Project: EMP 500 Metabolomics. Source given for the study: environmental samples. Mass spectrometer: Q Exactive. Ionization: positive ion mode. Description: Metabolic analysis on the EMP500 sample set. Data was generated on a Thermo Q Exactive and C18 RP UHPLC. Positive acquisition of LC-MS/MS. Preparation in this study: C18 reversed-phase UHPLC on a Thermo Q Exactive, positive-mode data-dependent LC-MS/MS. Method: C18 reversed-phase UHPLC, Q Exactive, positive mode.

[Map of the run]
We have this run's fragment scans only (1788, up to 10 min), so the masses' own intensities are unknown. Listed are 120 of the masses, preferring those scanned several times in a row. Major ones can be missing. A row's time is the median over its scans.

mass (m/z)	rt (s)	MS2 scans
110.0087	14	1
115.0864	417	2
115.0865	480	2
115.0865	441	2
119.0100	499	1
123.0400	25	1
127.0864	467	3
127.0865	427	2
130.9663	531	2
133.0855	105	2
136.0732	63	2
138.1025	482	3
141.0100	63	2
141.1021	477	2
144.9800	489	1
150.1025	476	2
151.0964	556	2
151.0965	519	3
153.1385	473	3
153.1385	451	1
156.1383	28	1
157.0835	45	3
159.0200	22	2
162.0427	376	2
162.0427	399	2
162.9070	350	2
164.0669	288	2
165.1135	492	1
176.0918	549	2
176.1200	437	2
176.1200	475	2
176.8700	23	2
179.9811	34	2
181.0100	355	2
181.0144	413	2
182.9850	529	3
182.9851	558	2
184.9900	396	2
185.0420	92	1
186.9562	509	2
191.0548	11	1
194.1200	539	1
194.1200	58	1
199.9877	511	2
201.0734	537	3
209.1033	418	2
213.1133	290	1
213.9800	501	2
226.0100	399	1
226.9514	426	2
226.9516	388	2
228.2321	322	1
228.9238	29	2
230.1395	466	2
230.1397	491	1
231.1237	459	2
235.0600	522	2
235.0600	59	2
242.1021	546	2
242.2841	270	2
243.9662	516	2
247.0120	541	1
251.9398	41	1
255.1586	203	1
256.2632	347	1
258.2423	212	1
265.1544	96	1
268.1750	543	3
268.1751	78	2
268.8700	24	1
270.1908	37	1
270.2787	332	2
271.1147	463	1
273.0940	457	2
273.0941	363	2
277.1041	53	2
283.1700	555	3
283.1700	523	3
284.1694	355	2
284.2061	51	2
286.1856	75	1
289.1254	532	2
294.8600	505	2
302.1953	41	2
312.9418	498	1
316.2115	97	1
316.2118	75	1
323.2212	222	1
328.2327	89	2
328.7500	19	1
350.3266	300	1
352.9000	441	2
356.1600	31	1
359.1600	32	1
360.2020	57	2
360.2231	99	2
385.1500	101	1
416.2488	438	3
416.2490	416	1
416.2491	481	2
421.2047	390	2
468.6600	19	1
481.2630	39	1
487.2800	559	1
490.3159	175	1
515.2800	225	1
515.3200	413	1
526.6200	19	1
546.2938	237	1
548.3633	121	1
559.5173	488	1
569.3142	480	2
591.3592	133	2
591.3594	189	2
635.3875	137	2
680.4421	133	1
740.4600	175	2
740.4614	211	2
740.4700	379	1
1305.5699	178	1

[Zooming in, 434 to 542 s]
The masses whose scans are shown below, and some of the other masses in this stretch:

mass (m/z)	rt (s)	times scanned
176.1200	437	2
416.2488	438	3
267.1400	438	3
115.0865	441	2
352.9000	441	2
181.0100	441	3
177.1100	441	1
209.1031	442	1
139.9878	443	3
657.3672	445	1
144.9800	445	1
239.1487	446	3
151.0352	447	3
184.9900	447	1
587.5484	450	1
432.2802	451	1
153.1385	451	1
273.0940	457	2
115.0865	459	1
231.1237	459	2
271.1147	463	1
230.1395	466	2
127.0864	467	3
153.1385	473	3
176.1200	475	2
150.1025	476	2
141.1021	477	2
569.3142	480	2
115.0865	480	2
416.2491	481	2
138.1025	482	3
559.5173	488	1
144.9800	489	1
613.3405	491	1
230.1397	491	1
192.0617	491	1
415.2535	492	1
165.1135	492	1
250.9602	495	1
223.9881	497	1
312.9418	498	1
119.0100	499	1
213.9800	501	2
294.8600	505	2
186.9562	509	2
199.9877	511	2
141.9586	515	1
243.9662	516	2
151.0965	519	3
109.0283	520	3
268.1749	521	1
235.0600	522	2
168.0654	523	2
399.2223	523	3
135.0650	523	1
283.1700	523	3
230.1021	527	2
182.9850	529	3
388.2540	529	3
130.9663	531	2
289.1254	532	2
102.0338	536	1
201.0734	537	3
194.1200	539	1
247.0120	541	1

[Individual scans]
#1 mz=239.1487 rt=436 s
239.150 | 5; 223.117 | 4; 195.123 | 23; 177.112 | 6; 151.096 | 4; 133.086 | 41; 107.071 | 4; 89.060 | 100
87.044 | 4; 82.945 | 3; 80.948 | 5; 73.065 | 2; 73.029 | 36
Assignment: Likely pentaethylene glycol, OCCOCCOCCOCCOCCO (C10H22O6, [M+H]+). Likely class: Organooxygen compounds.
Structure candidates for C10H22O6 [M+H]+, most likely first: pentaethylene glycol, OCCOCCOCCOCCOCCO 88%; none of these 12%
Annotated peaks: 239.150 = precursor; 223.117 = C9H19O6+ (CH4 lost); 195.123 = C8H19O5+ (C2H4O lost); 107.071 = C4H11O3+ (*OCCOCCO); 89.060 = C4H9O2+ (*CCOCCO); 87.044 = C4H7O2+; 73.029 = C3H5O2+

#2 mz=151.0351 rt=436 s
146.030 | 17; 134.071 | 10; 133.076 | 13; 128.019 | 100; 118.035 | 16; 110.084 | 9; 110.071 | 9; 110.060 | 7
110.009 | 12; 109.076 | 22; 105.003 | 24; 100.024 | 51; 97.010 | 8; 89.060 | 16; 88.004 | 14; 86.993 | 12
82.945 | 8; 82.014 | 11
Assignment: Reads as magnesium adduct ion (MgC5H7N2O2+).

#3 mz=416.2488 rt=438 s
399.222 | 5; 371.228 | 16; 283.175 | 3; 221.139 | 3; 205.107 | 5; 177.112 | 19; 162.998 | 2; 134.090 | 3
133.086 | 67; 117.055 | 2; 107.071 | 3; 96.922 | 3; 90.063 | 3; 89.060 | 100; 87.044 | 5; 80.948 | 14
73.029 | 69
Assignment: Ion C17H38NO10+, likely [M+NH4]+ of C17H34O10; structure open.
Structure candidates for C17H34O10 [M+NH4]+, most likely first: O=COCCOCCOCCOCCOCCOCCOCCOCCO (in silico) 21%; none of these 79%
Annotated peaks: 399.222 = C17H35O10+ (NH3 lost); 371.228 = C16H35O9+ (CH3NO lost); 205.107 = C9H17O5+; 89.060 = C4H9O2+; 87.044 = C4H7O2+; 73.029 = C3H5O2+

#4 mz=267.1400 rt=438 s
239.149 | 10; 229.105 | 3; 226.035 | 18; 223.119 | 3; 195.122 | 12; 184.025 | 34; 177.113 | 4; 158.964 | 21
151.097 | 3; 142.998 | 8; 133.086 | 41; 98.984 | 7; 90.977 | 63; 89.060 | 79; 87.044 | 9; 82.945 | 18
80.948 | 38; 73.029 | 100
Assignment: Fragments with one fitting formula: 89.060 C4H9O2+, 87.044 C4H7O2+, 73.029 C3H5O2+. Commonly read as 89.060 (polyethylene glycol unit), though other structures fit. No confident formula. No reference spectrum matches.

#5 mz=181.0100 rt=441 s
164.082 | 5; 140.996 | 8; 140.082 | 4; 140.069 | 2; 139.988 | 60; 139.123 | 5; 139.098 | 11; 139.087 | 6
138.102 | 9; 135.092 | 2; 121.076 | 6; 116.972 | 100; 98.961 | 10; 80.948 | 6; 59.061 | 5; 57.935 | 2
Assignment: No confident formula. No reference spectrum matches.

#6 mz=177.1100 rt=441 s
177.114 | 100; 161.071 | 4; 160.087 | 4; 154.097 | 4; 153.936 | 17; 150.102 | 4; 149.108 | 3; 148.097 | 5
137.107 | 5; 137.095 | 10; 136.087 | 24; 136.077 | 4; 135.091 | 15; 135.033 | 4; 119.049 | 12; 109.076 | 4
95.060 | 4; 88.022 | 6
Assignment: Fragments with one fitting formula: 148.097 C6H14NO3+, 109.076 C6H9N2+, 95.060 C5H7N2+. No confident formula. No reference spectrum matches.

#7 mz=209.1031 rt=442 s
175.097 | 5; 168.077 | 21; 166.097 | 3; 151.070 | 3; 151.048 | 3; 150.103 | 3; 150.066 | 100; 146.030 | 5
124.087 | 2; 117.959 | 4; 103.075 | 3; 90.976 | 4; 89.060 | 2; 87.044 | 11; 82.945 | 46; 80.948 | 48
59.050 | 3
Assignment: Ion formula probably C9H13N4O2+.
Annotated peaks: 168.077 = C7H10N3O2+ (C2H3N lost); 150.066 = C7H8N3O+ (C2H5NO lost); 87.044 = C4H7O2+

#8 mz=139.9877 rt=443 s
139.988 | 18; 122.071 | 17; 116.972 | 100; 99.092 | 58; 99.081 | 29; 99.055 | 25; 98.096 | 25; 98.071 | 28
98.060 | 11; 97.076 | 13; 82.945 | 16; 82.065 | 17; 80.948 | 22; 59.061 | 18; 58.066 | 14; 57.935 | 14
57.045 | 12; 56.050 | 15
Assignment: Likely inorganic or metal-containing ion. This scan alone may not settle the call.

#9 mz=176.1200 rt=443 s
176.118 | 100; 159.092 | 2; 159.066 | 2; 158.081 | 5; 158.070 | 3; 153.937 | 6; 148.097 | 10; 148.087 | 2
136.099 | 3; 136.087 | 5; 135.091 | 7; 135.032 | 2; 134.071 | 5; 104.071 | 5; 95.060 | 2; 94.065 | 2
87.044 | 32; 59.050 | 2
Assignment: Ion C10H14N3+, likely [M+H]+ of C10H13N3; structure open.

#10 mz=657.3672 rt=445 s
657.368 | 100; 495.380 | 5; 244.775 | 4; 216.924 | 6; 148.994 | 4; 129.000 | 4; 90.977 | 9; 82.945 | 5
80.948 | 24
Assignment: Ion formula probably C28H58NaO15+. This ion alone may not settle the call.

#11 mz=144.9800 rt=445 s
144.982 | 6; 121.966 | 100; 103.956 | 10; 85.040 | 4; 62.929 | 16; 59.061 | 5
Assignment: Likely inorganic or metal-containing ion. This scan alone may not settle the call.

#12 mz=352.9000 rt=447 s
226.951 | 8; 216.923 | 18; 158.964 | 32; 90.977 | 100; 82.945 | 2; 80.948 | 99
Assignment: Likely inorganic or metal-containing ion.

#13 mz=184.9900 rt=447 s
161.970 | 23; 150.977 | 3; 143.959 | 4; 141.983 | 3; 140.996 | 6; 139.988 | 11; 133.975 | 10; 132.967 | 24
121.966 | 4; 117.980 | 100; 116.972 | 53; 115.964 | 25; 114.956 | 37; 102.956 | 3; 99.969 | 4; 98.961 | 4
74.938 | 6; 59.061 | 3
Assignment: Likely inorganic or metal-containing ion.

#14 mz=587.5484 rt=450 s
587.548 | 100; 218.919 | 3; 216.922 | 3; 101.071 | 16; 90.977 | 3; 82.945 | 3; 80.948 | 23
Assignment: Likely inorganic or metal-containing ion.

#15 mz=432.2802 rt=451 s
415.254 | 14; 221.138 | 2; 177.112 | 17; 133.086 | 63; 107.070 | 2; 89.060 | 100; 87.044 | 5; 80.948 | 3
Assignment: Likely Nonaethylene glycol, OCCOCCOCCOCCOCCOCCOCCOCCOCCO (C18H38O10, [M+NH4]+). Likely class: Organooxygen compounds.
Structure candidates for C18H38O10 [M+NH4]+, most likely first: Nonaethylene glycol, OCCOCCOCCOCCOCCOCCOCCOCCOCCO 88%; none of these 12%
Annotated peaks: 415.254 = C18H39O10+ (NH3 lost); 89.060 = C4H9O2+ (*CCOCCO); 87.044 = C4H7O2+

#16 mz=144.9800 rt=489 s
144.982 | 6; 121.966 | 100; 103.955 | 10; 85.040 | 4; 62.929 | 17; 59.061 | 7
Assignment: Likely inorganic or metal-containing ion. This scan alone may not settle the call.

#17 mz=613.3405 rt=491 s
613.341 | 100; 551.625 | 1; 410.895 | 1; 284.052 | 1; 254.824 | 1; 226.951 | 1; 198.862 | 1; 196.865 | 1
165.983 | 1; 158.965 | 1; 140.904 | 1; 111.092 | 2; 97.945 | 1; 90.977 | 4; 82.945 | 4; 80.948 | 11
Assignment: Ion formula C26H54NaO14+; adduct and structure open. This ion alone may not settle the call.

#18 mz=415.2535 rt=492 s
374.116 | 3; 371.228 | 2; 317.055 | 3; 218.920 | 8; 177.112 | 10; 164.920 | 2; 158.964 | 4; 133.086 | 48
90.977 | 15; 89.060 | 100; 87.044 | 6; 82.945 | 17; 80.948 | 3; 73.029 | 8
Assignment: Likely Nonaethylene glycol, OCCOCCOCCOCCOCCOCCOCCOCCOCCO or a close isomer (C18H38O10, [M+H]+).
Structure candidates for C18H38O10 [M+H]+, most likely first: Nonaethylene glycol, OCCOCCOCCOCCOCCOCCOCCOCCOCCO 44%; none of these 56%
Annotated peaks: 89.060 = C4H9O2+; 87.044 = C4H7O2+; 73.029 = C3H5O2+

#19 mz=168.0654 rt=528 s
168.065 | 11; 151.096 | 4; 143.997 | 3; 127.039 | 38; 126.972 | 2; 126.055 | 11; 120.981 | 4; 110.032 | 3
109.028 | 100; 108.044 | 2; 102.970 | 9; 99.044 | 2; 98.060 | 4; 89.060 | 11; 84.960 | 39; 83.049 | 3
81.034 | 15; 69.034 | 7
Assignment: Ion formula C8H10NO3+; adduct and structure open.
Annotated peaks: 168.065 = precursor; 127.039 = C6H7O3+ (C2H3N lost); 126.055 = C6H8NO2+ (C2H2O lost); 109.028 = C6H5O2+ (C2H5NO lost); 98.060 = C5H8NO+ (C3H2O2 lost); 81.034 = C5H5O+ (C3H5NO2 lost); 69.034 = C4H5O+ (C4H5NO2 lost)

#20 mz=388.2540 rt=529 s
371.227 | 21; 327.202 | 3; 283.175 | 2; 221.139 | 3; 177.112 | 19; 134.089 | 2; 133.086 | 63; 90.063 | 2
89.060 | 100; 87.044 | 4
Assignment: Best structure, with high confidence: Octaethylene glycol, OCCOCCOCCOCCOCCOCCOCCOCCO (C16H34O9, [M+NH4]+).
Structure candidates for C16H34O9 [M+NH4]+, most likely first: Octaethylene glycol, OCCOCCOCCOCCOCCOCCOCCOCCO 91%; none of these 9%
Annotated peaks: 371.227 = C16H35O9+ (NH3 lost); 89.060 = C4H9O2+ (*CCOCCO)

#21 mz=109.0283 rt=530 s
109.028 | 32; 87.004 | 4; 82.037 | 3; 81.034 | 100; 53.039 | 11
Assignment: Ion formula C6H5O2+; adduct and structure open. Possibly formed in the source.
Annotated peaks: 109.028 = precursor; 81.034 = C5H5O+ (CO lost); 53.039 = C4H5+ (C2O2 lost)

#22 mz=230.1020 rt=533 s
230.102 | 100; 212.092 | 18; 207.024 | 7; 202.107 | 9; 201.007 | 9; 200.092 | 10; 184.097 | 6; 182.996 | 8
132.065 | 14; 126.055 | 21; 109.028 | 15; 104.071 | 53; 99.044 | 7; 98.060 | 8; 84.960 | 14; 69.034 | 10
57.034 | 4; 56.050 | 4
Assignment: Ion formula C10H16NO5+; adduct and structure open.
Annotated peaks: 230.102 = precursor; 212.092 = C10H14NO4+ (H2O lost); 202.107 = C9H16NO4+ (CO lost); 200.092 = C9H14NO4+ (CH2O lost); 184.097 = C9H14NO3+ (CH2O2 lost); 132.065 = C5H10NO3+ (C5H6O2 lost); 126.055 = C6H8NO2+; 109.028 = C6H5O2+; 104.071 = C4H10NO2+; 99.044 = C5H7O2+; 98.060 = C5H8NO+; 69.034 = C4H5O+; 57.034 = C3H5O+; 56.050 = C3H6N+

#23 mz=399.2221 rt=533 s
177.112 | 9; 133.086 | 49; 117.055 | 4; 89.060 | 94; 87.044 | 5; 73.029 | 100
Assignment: Ion C17H35O10+, likely [M+H]+ of C17H34O10; structure open.
Structure candidates for C17H34O10 [M+H]+, most likely first: O=COCCOCCOCCOCCOCCOCCOCCOCCO (in silico) 17%; O=C(O)CCOCCOCCOCCOCCOCCOCCOCCO 15%; none of these 68%
Annotated peaks: 89.060 = C4H9O2+; 87.044 = C4H7O2+; 73.029 = C3H5O2+

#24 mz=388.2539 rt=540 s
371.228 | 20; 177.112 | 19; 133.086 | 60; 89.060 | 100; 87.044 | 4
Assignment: Best structure, with high confidence: Octaethylene glycol, OCCOCCOCCOCCOCCOCCOCCOCCO (C16H34O9, [M+NH4]+).
Structure candidates for C16H34O9 [M+NH4]+, most likely first: Octaethylene glycol, OCCOCCOCCOCCOCCOCCOCCOCCO 91%; none of these 9%
Annotated peaks: 371.228 = C16H35O9+ (NH3 lost); 89.060 = C4H9O2+ (*CCOCCO); 87.044 = C4H7O2+

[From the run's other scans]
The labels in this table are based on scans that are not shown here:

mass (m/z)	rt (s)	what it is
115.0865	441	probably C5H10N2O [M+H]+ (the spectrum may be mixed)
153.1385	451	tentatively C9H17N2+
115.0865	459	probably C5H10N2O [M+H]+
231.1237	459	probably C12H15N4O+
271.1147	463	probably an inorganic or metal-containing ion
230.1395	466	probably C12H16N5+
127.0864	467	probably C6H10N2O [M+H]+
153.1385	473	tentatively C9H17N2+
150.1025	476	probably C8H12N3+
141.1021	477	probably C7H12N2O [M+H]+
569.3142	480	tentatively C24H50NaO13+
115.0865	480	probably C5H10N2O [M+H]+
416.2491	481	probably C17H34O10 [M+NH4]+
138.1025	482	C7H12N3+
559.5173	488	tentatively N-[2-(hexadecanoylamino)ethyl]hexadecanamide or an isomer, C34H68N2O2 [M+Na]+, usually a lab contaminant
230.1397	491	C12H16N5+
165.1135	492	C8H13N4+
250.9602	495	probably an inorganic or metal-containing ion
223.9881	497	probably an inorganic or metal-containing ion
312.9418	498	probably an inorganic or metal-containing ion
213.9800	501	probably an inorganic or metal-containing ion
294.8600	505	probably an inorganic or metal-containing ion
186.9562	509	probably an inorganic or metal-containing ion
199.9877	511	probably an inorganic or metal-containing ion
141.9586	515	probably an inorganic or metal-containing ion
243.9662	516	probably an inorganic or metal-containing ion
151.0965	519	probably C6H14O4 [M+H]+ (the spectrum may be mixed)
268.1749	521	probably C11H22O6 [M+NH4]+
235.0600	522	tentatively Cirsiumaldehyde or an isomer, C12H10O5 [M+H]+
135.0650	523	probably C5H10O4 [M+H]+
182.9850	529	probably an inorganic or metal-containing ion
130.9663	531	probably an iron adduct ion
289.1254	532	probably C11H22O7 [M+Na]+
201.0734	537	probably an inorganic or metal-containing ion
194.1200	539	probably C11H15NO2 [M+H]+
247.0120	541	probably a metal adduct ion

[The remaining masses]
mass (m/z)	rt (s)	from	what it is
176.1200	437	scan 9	probably C10H13N3 [M+H]+
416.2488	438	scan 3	probably C17H34O10 [M+NH4]+
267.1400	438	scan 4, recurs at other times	unknown (perhaps background, or a peak's tail)
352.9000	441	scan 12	probably an inorganic or metal-containing ion
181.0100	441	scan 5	unknown
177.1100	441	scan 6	unknown
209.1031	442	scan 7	tentatively C9H13N4O2+
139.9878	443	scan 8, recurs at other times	probably an inorganic or metal-containing ion (perhaps background, or a peak's tail)
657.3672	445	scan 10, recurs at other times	tentatively C28H58NaO15+ (perhaps background, or a peak's tail)
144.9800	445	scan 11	probably an inorganic or metal-containing ion
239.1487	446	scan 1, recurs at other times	likely pentaethylene glycol, C10H22O6 [M+H]+, usually a lab contaminant (perhaps background, or a peak's tail)
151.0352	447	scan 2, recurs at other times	probably a magnesium adduct ion (perhaps background, or a peak's tail)
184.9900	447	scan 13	probably an inorganic or metal-containing ion
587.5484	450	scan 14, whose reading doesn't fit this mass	unknown
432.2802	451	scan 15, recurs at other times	likely Nonaethylene glycol, C18H38O10 [M+NH4]+, usually a lab contaminant (perhaps background, or a peak's tail)
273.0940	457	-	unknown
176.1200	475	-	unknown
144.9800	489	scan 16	probably an inorganic or metal-containing ion
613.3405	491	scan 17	probably C26H54NaO14+
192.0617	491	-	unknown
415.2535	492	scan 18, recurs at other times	likely Nonaethylene glycol or an isomer, C18H38O10 [M+H]+, usually a lab contaminant (perhaps background, or a peak's tail)
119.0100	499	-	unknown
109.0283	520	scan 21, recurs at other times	C6H5O2+ (perhaps background, or a peak's tail)
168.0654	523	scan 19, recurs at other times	C8H10NO3+ (perhaps background, or a peak's tail)
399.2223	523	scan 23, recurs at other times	probably C17H34O10 [M+H]+ (perhaps background, or a peak's tail)
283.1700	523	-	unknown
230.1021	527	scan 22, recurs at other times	C10H16NO5+ (perhaps background, or a peak's tail)
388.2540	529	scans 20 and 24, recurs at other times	Octaethylene glycol, C16H34O9 [M+NH4]+, usually a lab contaminant (perhaps background, or a peak's tail)
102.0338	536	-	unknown